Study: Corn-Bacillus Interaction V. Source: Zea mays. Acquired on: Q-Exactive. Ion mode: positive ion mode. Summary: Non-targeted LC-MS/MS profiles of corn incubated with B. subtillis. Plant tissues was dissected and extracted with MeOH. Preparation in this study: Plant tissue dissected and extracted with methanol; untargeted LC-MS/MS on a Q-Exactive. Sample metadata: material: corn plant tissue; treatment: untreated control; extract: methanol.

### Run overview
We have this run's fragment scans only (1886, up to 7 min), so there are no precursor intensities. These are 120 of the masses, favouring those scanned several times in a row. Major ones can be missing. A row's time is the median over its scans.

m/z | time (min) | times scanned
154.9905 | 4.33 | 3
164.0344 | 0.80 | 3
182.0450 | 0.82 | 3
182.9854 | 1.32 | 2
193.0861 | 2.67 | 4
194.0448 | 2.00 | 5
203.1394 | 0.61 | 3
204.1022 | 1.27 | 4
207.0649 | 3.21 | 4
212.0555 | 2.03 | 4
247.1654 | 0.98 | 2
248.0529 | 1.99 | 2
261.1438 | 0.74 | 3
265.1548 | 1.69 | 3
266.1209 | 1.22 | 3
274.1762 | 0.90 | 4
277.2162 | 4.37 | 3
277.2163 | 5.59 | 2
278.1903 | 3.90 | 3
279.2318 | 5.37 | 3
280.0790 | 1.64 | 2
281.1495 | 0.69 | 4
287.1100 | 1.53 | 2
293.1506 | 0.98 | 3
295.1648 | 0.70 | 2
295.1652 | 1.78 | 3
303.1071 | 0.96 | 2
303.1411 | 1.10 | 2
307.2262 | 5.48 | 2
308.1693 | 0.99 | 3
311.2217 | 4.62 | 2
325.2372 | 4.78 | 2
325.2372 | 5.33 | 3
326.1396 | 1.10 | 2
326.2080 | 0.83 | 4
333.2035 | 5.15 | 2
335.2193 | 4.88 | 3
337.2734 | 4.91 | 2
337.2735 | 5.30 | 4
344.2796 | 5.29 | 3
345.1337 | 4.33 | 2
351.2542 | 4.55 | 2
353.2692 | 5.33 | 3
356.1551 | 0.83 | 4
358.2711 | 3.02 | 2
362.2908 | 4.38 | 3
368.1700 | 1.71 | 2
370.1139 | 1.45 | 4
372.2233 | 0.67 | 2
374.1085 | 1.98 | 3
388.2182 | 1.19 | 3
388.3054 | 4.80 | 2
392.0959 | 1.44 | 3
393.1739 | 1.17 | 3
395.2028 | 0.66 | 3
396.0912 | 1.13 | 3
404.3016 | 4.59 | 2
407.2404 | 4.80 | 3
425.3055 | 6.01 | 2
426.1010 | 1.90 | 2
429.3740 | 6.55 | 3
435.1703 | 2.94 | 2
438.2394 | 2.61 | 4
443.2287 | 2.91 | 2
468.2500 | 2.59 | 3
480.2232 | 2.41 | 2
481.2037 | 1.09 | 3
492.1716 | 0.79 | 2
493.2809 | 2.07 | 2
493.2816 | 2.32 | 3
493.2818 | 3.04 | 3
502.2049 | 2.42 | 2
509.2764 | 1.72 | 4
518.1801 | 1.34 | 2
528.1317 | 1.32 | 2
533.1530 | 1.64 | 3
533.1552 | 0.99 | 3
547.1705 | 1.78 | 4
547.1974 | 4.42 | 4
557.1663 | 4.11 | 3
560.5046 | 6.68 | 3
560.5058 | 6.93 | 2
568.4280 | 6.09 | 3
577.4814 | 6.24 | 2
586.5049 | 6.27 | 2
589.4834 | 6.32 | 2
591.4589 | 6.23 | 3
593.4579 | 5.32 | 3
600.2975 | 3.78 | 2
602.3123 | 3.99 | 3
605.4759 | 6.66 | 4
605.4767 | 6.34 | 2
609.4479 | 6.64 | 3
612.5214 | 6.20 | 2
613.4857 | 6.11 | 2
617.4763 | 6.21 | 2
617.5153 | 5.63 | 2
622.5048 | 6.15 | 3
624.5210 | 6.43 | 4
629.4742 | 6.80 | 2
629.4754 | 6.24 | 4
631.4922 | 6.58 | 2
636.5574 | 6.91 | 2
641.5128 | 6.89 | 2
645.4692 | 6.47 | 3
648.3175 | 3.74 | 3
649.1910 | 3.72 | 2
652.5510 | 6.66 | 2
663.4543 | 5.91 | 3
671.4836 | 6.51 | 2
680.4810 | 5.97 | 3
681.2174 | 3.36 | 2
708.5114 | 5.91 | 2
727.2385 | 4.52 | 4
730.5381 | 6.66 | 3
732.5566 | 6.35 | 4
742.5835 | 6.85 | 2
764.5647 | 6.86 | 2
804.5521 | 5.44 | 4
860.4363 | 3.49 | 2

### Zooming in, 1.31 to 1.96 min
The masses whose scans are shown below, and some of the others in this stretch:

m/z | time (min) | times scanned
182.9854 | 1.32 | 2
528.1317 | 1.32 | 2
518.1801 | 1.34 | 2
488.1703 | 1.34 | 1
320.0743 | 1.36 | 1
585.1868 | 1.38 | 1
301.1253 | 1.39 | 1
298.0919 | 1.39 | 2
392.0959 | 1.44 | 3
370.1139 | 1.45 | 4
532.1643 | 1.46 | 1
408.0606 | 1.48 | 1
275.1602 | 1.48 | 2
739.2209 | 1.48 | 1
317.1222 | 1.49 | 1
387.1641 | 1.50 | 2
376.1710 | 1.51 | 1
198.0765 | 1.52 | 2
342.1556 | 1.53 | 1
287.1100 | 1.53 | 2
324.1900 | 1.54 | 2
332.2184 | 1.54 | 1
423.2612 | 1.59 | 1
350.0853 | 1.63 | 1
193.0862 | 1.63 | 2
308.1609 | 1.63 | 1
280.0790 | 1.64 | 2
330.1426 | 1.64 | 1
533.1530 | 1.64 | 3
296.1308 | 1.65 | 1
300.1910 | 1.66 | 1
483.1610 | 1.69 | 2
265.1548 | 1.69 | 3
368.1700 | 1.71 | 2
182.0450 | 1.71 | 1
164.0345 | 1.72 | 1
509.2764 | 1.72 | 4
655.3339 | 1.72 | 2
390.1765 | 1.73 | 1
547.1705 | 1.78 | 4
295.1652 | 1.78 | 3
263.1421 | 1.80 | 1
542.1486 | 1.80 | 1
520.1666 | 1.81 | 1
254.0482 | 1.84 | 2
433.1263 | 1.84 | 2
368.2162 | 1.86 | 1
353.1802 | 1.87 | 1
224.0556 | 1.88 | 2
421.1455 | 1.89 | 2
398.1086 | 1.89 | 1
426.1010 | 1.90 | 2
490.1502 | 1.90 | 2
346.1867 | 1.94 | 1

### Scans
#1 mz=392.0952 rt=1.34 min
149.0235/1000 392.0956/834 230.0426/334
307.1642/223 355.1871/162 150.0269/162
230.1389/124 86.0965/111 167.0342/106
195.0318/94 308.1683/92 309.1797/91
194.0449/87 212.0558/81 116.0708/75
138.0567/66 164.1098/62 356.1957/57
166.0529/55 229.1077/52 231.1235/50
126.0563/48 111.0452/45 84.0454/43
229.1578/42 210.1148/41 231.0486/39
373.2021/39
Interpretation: Ion C16H19NNaO9+, likely [M+Na]+ of C16H19NO9; structure open. This ion alone may not settle the call.
Peaks: 84.0454: C4H6NO+; 86.0965: C5H12N+; 116.0708: C5H10NO2+; 149.0235: C8H5O3+; 167.0342: C8H7O4+; 194.0449: C9H8NO4+; 212.0558: C9H10NO5+; 229.1077: C11H17O5+; 230.0426: C10H9NNaO4+; 392.0956: C16H19NNaO9+ (precursor)

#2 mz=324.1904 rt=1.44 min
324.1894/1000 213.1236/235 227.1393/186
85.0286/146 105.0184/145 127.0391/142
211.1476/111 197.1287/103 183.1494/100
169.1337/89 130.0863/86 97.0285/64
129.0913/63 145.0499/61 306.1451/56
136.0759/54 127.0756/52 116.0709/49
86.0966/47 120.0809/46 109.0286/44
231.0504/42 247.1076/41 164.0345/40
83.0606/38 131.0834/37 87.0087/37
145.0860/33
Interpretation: Fragments with one fitting formula: 136.0759 C8H10NO+, 129.0913 C7H13O2+, 120.0809 C8H10N+, 116.0709 C5H10NO2+, 109.0286 C6H5O2+, 105.0184 C3H5O4+, 86.0966 C5H12N+, 85.0286 C4H5O2+, 83.0606 C4H7N2+. Possible markers: 136.0759 (tyrosine immonium), 120.0809 (phenylalanine immonium), 86.0966 (leucine or isoleucine immonium).

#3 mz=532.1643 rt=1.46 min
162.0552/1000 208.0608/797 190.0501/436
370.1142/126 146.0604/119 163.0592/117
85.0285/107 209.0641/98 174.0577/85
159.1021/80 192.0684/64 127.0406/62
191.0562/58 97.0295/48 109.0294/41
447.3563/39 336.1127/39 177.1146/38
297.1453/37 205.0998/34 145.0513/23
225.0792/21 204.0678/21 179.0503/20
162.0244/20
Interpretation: Ion C22H30NO14+, likely [M+H]+ of C22H29NO14; structure open.
Peaks: 85.0285: C4H5O2+; 97.0295: C5H5O2+; 109.0294: C6H5O2+; 146.0604: C9H8NO+; 159.1021: C8H15O3+; 162.0552: C9H8NO2+; 190.0501: C10H8NO3+; 208.0608: C10H10NO4+; 370.1142: C16H20NO9+

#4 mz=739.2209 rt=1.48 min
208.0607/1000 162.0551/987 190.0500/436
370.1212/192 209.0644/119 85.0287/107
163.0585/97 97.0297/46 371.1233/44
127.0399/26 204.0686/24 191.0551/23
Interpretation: Ion formula C32H39N2O18+; adduct and structure open. Likely class: Indoles and derivatives.
Peaks: 85.0287: C4H5O2+; 162.0551: C9H8NO2+; 190.0500: C10H8NO3+; 208.0607: C10H10NO4+; 370.1212: C27H16NO+

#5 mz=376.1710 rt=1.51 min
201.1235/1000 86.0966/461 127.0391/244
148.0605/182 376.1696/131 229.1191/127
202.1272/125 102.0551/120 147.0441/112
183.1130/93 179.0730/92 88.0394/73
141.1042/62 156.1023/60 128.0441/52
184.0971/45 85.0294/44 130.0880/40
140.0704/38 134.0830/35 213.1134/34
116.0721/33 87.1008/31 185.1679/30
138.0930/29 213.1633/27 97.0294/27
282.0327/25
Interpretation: Ion C15H26N3O8+, likely [M+H]+ of C15H25N3O8; structure open.
Peaks: 85.0294: C4H5O2+; 86.0966: C5H12N+; 88.0394: C3H6NO2+; 102.0551: C4H8NO2+; 127.0391: C6H7O3+; 147.0441: C9H7O2+; 148.0605: C5H10NO4+; 156.1023: C8H14NO2+; 183.1130: C9H15N2O2+; 184.0971: C9H14NO3+; 201.1235: C9H17N2O3+; 229.1191: C10H17N2O4+; 376.1696: C15H26N3O8+ (precursor)

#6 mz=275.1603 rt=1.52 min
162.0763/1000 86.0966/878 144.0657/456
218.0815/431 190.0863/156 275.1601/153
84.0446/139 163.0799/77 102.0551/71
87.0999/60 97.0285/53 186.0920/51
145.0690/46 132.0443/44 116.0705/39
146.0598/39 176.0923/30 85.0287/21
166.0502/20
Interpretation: Ion C12H23N2O5+, likely [M+H]+ of C12H22N2O5; structure open. Likely class: Carboxylic acids and derivatives.
Chance of each structure for C12H22N2O5 [M+H]+: COC(=O)C(CCC(=O)O)NC(=O)C(N)CC(C)C (in silico) 0.11; other 0.89
Peaks: 84.0446: C4H6NO+; 86.0966: C5H12N+; 97.0285: C5H5O2+; 102.0551: C4H8NO2+; 132.0443: C8H6NO+; 144.0657: C6H10NO3+; 162.0763: C6H12NO4+; 186.0920: C12H12NO+; 190.0863: C11H12NO2+; 275.1601: C12H23N2O5+ (precursor)

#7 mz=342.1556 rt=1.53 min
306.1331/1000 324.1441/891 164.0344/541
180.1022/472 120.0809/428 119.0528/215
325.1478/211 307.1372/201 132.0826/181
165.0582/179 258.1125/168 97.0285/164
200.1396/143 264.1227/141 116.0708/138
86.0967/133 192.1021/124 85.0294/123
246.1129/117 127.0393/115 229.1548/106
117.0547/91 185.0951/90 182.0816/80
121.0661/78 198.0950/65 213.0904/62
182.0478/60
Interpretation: Ion C16H24NO7+, likely [M+H]+ of C16H23NO7; structure open. Likely class: Carboxylic acids and derivatives.
Chance of each structure for C16H23NO7 [M+H]+: COC(=O)C(Cc1ccccc1)NCC(=O)C(O)C(O)C(O)CO 0.20; COC(=O)C(Cc1ccccc1)NCC1(O)OC(CO)C(O)C1O (in silico) 0.06; other 0.74
Peaks: 85.0294: C4H5O2+; 86.0967: C5H12N+; 97.0285: C5H5O2+; 116.0708: C5H10NO2+; 117.0547: C5H9O3+; 120.0809: C8H10N+; 127.0393: C6H7O3+; 164.0344: C8H6NO3+; 165.0582: C12H7N+•; 180.1022: C10H14NO2+; 182.0816: C9H12NO3+; 192.1021: C11H14NO2+; 213.0904: C14H13O2+; 246.1129: C14H16NO3+; 258.1125: C15H16NO3+; 264.1227: C14H18NO4+; 306.1331: C16H20NO5+; 324.1441: C16H22NO6+

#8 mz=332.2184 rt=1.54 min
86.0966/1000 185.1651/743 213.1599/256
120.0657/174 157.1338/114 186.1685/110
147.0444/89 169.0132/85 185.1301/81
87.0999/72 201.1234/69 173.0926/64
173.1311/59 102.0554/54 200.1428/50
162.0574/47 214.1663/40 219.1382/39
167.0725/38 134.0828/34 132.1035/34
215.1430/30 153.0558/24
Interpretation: Ion C15H30N3O5+, likely [M+H]+ of C15H29N3O5; structure open.
Chance of each structure for C15H29N3O5 [M+H]+: Leu-Val-Thr, CC(C)CC(N)C(=O)NC(C(=O)NC(C(=O)O)C(C)O)C(C)C 0.07; Val-Leu-Thr, CC(C)CC(NC(=O)C(N)C(C)C)C(=O)NC(C(=O)O)C(C)O 0.05; Ile-Val-Thr, CCC(C)C(N)C(=O)NC(C(=O)NC(C(=O)O)C(C)O)C(C)C 0.04; other 0.84
Peaks: 86.0966: C5H12N+; 102.0554: C4H8NO2+; 120.0657: C4H10NO3+; 147.0444: C9H7O2+; 157.1338: C8H17N2O+; 169.0132: C7H5O5+; 173.0926: C7H13N2O3+; 185.1651: C10H21N2O+; 200.1428: C14H18N+; 201.1234: C9H17N2O3+; 213.1599: C11H21N2O2+

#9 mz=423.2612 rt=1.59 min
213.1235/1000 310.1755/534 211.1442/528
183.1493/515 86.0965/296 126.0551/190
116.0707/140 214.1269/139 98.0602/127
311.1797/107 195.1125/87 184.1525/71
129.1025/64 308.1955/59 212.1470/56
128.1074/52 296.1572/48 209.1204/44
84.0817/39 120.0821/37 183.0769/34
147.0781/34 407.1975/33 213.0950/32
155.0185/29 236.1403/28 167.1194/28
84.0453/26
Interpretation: Ion C21H35N4O5+, likely [M+H]+ of C21H34N4O5; structure open. Likely class: Polypeptides.
Chance of each structure for C21H34N4O5 [M+H]+: CC(C)CC(N)C(=O)N1CCCC1C(=O)N1CCCC1C(=O)N1CCCC1C(=O)O (in silico) 0.12; CCC(C)C(N)C(=O)N1CCCC1C(=O)N1CCCC1C(=O)N1CCCC1C(=O)O (in silico) 0.09; other 0.79
Peaks: 86.0965: C5H12N+; 98.0602: C5H8NO+; 116.0707: C5H10NO2+; 126.0551: C6H8NO2+; 128.1074: C7H14NO+; 129.1025: C6H13N2O+; 183.1493: C10H19N2O+; 195.1125: C10H15N2O2+; 211.1442: C11H19N2O2+; 213.1235: C10H17N2O3+; 308.1955: C16H26N3O3+; 310.1755: C15H24N3O4+

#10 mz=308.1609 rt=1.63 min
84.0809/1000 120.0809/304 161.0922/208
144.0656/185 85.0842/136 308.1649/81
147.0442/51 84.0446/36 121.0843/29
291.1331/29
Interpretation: Ion C15H22N3O4+, likely [M+H]+ of C15H21N3O4; structure open. Likely class: Carboxylic acids and derivatives.
Chance of each structure for C15H21N3O4 [M+H]+: COC(=O)C(CCC(N)=O)NC(=O)C(N)Cc1ccccc1 (in silico) 0.20; other 0.80
Peaks: 84.0809: C5H10N+; 120.0809: C8H10N+; 144.0656: C6H10NO3+; 147.0442: C9H7O2+; 161.0922: C6H13N2O3+

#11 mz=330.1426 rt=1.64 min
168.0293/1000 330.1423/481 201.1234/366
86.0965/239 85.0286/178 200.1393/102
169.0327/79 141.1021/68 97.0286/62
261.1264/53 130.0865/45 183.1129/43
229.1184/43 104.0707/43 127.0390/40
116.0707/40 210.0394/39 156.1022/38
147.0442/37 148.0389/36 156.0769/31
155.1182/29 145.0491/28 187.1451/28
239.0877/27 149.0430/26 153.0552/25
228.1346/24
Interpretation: Elutes with scan 10, and together they fit one molecule, C15H21N3O4, as [M+H]+ there and [M+Na]+ here. That would make the ion C15H21N3NaO4+.
Peaks: 85.0286: C4H5O2+; 86.0965: C5H12N+; 97.0286: C5H5O2+; 104.0707: C4H10NO2+; 116.0707: C5H10NO2+; 127.0390: C6H7O3+; 130.0865: C6H12NO2+; 141.1021: C7H13N2O+; 168.0293: C7H6NO4+; 183.1129: C9H15N2O2+; 200.1393: C9H18N3O2+; 201.1234: C9H17N2O3+; 229.1184: C10H17N2O4+; 330.1423: C15H21N3NaO4+ (precursor)

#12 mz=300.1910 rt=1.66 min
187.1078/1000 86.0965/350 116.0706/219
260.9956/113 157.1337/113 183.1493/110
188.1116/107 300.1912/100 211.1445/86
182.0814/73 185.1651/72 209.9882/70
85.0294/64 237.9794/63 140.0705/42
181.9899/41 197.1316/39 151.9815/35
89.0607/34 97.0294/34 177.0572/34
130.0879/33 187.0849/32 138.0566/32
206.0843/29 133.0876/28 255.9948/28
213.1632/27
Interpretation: Ion C14H26N3O4+, likely [M+H]+ of C14H25N3O4; structure open.
Peaks: 85.0294: C4H5O2+; 86.0965: C5H12N+; 116.0706: C5H10NO2+; 140.0705: C7H10NO2+; 157.1337: C8H17N2O+; 182.0814: C9H12NO3+; 183.1493: C10H19N2O+; 185.1651: C10H21N2O+; 187.1078: C8H15N2O3+; 211.1445: C11H19N2O2+; 300.1912: C14H26N3O4+ (precursor)

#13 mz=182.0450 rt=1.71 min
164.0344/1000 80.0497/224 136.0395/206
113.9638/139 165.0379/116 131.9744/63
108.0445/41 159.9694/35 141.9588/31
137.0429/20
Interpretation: Formula C8H7NO4, ion [M+H]+. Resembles DIBOA (O=C1C(O)Oc2ccccc2N1O) but not peak for peak; possibly an isomer. Compound class: Benzoxazines.
Peaks: 80.0497: C5H6N+; 108.0445: C6H6NO+; 136.0395: C7H6NO2+; 164.0344: C8H6NO3+

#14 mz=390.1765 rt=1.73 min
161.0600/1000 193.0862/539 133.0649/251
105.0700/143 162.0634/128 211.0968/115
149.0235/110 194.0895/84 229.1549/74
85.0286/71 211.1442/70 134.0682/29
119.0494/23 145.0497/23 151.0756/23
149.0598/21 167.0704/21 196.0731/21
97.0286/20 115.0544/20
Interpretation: [M+NH4]+ of Syringin (C17H24O9); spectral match. c1(OC)cc(C=CCO)cc(OC)c1OC1OC(CO)C(O)C(O)C1O Regioisomers cannot be ruled out by MS2. Compound class: Organooxygen compounds.
Peaks: 85.0286: C4H5O2+; 97.0286: C5H5O2+; 105.0700: C8H9+; 115.0544: C9H7+; 119.0494: C8H7O+; 133.0649: C9H9O+; 145.0497: C6H9O4+; 149.0598: C9H9O2+; 151.0756: C9H11O2+; 161.0600: C10H9O2+; 167.0704: C9H11O3+; 193.0862: C11H13O3+; 211.0968: C11H15O4+

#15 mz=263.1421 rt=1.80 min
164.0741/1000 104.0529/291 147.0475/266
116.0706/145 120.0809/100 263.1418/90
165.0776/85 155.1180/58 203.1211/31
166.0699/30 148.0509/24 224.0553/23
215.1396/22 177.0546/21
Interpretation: Ion C11H23N2O3S+, likely [M+H]+ of C11H22N2O3S; structure open. Likely class: Carboxylic acids and derivatives.
Chance of each structure for C11H22N2O3S [M+H]+: COC(=O)C(CCSC)NC(=O)C(N)C(C)C (in silico) 0.19; other 0.81
Peaks: 104.0529: C4H10NS+; 116.0706: C5H10NO2+; 120.0809: C8H10N+; 147.0475: C6H11O2S+; 155.1180: C8H15N2O+; 164.0741: C6H14NO2S+; 263.1418: C11H23N2O3S+ (precursor)

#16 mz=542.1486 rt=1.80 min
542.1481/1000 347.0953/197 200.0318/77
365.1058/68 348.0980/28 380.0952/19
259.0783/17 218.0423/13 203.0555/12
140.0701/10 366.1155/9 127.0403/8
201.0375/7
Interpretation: Ion C21H29NNaO14+, likely [M+Na]+ of C21H29NO14; structure open.
Chance of each structure for C21H29NO14 [M+Na]+: COc1ccc2c(c1)OC(OC1OC(COC3OC(CO)C(O)C(O)C3O)C(O)C(O)C1O)C(=O)N2 (in silico) 0.15; O=C1C(COC2OC(COC3OC(CO)C(O)C(O)C3O)C(O)C(O)C2O)Oc2ccccc2N1O (in silico) 0.03; other 0.82
Peaks: 140.0701: C7H10NO2+; 200.0318: C9H7NNaO3+; 203.0555: C8H11O6+; 218.0423: C9H9NNaO4+; 259.0783: C9H16NaO7+; 347.0953: C12H20NaO10+; 365.1058: C12H22NaO11+; 366.1155: C15H21NNaO8+; 380.0952: C15H19NNaO9+; 542.1481: C21H29NNaO14+ (precursor)

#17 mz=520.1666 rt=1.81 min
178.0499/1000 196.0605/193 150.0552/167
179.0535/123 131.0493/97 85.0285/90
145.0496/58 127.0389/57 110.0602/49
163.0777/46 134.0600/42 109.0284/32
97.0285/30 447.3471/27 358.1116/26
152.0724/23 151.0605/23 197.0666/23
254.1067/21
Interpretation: Appears at about the same time as scan 16, and the two masses fit one molecule, C21H29NO14, as [M+Na]+ there and [M+H]+ here. That would make the ion C21H30NO14+.
Peaks: 85.0285: C4H5O2+; 110.0602: C6H8NO+; 127.0389: C6H7O3+; 131.0493: C9H7O+; 134.0600: C8H8NO+; 145.0496: C6H9O4+; 150.0552: C8H8NO2+; 178.0499: C9H8NO3+; 196.0605: C9H10NO4+

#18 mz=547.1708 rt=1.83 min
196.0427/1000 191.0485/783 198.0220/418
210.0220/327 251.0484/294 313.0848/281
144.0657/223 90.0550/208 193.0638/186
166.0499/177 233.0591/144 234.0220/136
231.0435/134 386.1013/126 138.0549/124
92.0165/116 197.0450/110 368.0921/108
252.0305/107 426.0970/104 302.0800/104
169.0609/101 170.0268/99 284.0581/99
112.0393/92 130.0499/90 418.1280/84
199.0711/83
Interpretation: Ion formula probably C21H31N4O11S+.
Peaks: 90.0550: C3H8NO2+; 92.0165: C2H6NOS+; 112.0393: C5H6NO2+; 130.0499: C5H8NO3+; 138.0549: C7H8NO2+; 144.0657: C6H10NO3+; 166.0499: C8H8NO3+; 169.0609: C7H9N2O3+; 170.0268: C7H8NO2S+; 196.0427: C9H10NO2S+; 198.0220: C8H8NO3S+; 199.0711: C8H11N2O4+; 210.0220: C9H8NO3S+; 284.0581: C12H14NO5S+; 313.0848: C13H17N2O5S+; 386.1013: C15H20N3O7S+; 418.1280: C16H24N3O8S+; 426.0970: C17H20N3O8S+

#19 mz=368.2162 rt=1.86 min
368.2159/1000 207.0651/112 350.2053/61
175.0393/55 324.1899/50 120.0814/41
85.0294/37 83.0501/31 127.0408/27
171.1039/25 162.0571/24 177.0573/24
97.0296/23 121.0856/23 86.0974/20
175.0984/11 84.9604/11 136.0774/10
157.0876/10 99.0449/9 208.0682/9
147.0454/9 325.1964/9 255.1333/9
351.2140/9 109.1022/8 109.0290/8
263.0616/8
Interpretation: Ion C16H31N3NaO5+, likely [M+Na]+ of C16H31N3O5; structure open. This ion alone may not settle the call.
Peaks: 83.0501: C5H7O+; 85.0294: C4H5O2+; 86.0974: C5H12N+; 99.0449: C5H7O2+; 109.0290: C6H5O2+; 109.1022: C8H13+; 120.0814: C8H10N+; 121.0856: C5H13O3+; 171.1039: C12H13N+•; 175.0393: C10H7O3+; 175.0984: C11H13NO+•; 255.1333: C12H19N2O4+; 324.1899: C14H27N3NaO4+; 350.2053: C16H29N3NaO4+; 368.2159: C16H31N3NaO5+ (precursor)

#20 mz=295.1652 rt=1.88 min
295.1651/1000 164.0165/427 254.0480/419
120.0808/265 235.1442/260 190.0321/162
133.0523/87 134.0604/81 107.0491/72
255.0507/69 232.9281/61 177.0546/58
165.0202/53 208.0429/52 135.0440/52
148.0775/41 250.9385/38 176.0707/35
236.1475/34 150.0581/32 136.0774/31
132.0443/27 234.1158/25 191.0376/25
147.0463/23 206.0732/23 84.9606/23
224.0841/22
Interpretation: Ion formula probably C15H23N2O4+.

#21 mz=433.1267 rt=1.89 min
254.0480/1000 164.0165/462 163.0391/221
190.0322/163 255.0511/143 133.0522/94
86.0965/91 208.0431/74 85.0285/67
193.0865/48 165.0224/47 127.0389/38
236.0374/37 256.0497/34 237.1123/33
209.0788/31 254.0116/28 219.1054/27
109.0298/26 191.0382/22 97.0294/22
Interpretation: Ion formula probably C20H21N2O9+. This ion alone may not settle the call.
Peaks: 85.0285: C4H5O2+; 86.0965: C5H12N+; 163.0391: C9H7O3+; 193.0865: C11H13O3+

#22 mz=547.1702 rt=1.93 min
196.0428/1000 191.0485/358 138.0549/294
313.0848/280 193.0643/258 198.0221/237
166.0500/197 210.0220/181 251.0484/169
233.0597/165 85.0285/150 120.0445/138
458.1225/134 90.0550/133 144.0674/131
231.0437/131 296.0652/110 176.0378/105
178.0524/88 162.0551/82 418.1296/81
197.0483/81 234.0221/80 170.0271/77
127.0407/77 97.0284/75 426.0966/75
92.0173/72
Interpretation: Ion formula probably C21H31N4O11S+.
Peaks: 85.0285: C4H5O2+; 90.0550: C3H8NO2+; 92.0173: C2H6NOS+; 97.0284: C5H5O2+; 120.0445: C7H6NO+; 138.0549: C7H8NO2+; 144.0674: C9H8N2+•; 162.0551: C9H8NO2+; 166.0500: C8H8NO3+; 170.0271: C7H8NO2S+; 176.0378: C6H10NO3S+; 196.0428: C9H10NO2S+; 198.0221: C8H8NO3S+; 210.0220: C9H8NO3S+; 234.0221: C11H8NO3S+; 313.0848: C13H17N2O5S+; 426.0966: C17H20N3O8S+; 458.1225: C18H24N3O9S+

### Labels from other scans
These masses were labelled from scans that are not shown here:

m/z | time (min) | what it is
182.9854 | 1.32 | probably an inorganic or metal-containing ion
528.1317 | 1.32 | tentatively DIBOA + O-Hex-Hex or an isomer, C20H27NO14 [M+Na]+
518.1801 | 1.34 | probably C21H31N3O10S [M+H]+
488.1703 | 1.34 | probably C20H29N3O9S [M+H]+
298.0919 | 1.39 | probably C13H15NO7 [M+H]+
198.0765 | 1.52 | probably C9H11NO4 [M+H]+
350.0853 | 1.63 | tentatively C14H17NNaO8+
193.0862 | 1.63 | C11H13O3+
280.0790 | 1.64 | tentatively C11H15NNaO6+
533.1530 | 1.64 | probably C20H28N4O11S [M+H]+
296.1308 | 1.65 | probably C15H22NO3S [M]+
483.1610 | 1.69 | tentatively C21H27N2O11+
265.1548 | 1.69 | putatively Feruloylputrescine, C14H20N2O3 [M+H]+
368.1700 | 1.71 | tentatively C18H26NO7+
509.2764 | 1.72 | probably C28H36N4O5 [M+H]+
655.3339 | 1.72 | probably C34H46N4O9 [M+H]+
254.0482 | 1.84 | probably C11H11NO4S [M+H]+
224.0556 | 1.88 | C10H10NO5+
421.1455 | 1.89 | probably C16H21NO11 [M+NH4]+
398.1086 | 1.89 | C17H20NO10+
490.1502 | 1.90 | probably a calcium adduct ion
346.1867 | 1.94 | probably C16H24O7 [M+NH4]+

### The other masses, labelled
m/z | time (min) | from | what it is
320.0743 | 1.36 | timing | probably [M+Na]+ of the molecule that gives 298.0919 (C13H15NO7)
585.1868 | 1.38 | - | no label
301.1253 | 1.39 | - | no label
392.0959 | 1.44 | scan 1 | probably C16H19NO9 [M+Na]+
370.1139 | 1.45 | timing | probably [M+H]+ of the molecule that gives 392.0959 (C16H19NO9)
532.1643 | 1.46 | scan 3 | probably C22H29NO14 [M+H]+
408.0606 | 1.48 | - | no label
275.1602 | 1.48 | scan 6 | probably C12H22N2O5 [M+H]+
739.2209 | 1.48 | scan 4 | C32H39N2O18+
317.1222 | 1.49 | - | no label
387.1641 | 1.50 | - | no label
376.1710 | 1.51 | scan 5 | probably C15H25N3O8 [M+H]+
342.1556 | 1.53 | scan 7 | probably C16H23NO7 [M+H]+
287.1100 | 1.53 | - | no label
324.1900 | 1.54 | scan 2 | no label
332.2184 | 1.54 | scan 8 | probably C15H29N3O5 [M+H]+
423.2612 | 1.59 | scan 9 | probably C21H34N4O5 [M+H]+
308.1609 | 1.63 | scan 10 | probably C15H21N3O4 [M+H]+
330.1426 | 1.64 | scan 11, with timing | probably [M+Na]+ of the molecule that gives 308.1609 (C15H21N3O4)
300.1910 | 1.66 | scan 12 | probably C14H25N3O4 [M+H]+
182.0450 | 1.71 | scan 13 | tentatively DIBOA or an isomer, C8H7NO4 [M+H]+
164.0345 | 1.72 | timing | probably [M+H-H2O]+ of the molecule that gives 182.0450 (tentatively DIBOA or an isomer)
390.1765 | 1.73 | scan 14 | putatively Syringin or an isomer, C17H24O9 [M+NH4]+
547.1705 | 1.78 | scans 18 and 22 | tentatively C21H31N4O11S+
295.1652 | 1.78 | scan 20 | tentatively C15H23N2O4+
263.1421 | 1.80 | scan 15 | probably C11H22N2O3S [M+H]+
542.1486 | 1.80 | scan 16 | probably C21H29NO14 [M+Na]+
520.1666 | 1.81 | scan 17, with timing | probably [M+H]+ of the molecule that gives 542.1486 (C21H29NO14)
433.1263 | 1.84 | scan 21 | tentatively C20H21N2O9+
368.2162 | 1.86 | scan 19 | probably C16H31N3O5 [M+Na]+
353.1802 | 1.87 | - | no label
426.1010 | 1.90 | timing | probably [M+Na]+ of the molecule that gives 421.1455 (C16H21NO11)

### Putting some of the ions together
- At 1.39 min, 2 masses probably come from one molecule, C13H15NO7: 298.0919 [M+H]+ and 320.0743 [M+Na]+.
- At 1.44 min, 2 masses probably come from one molecule, C16H19NO9: 392.0959 [M+Na]+ and 370.1139 [M+H]+.
- At 1.63 min, 2 masses probably come from one molecule, C15H21N3O4: 308.1609 [M+H]+ and 330.1426 [M+Na]+.
- At 1.71 min, 2 masses probably come from one molecule, tentatively DIBOA or an isomer (C8H7NO4): 182.0450 [M+H]+ and 164.0345 [M+H-H2O]+.
- At 1.80 min, 2 masses probably come from one molecule, C21H29NO14: 542.1486 [M+Na]+ and 520.1666 [M+H]+.
- At 1.89 min, 2 masses probably come from one molecule, C16H21NO11: 421.1455 [M+NH4]+ and 426.1010 [M+Na]+.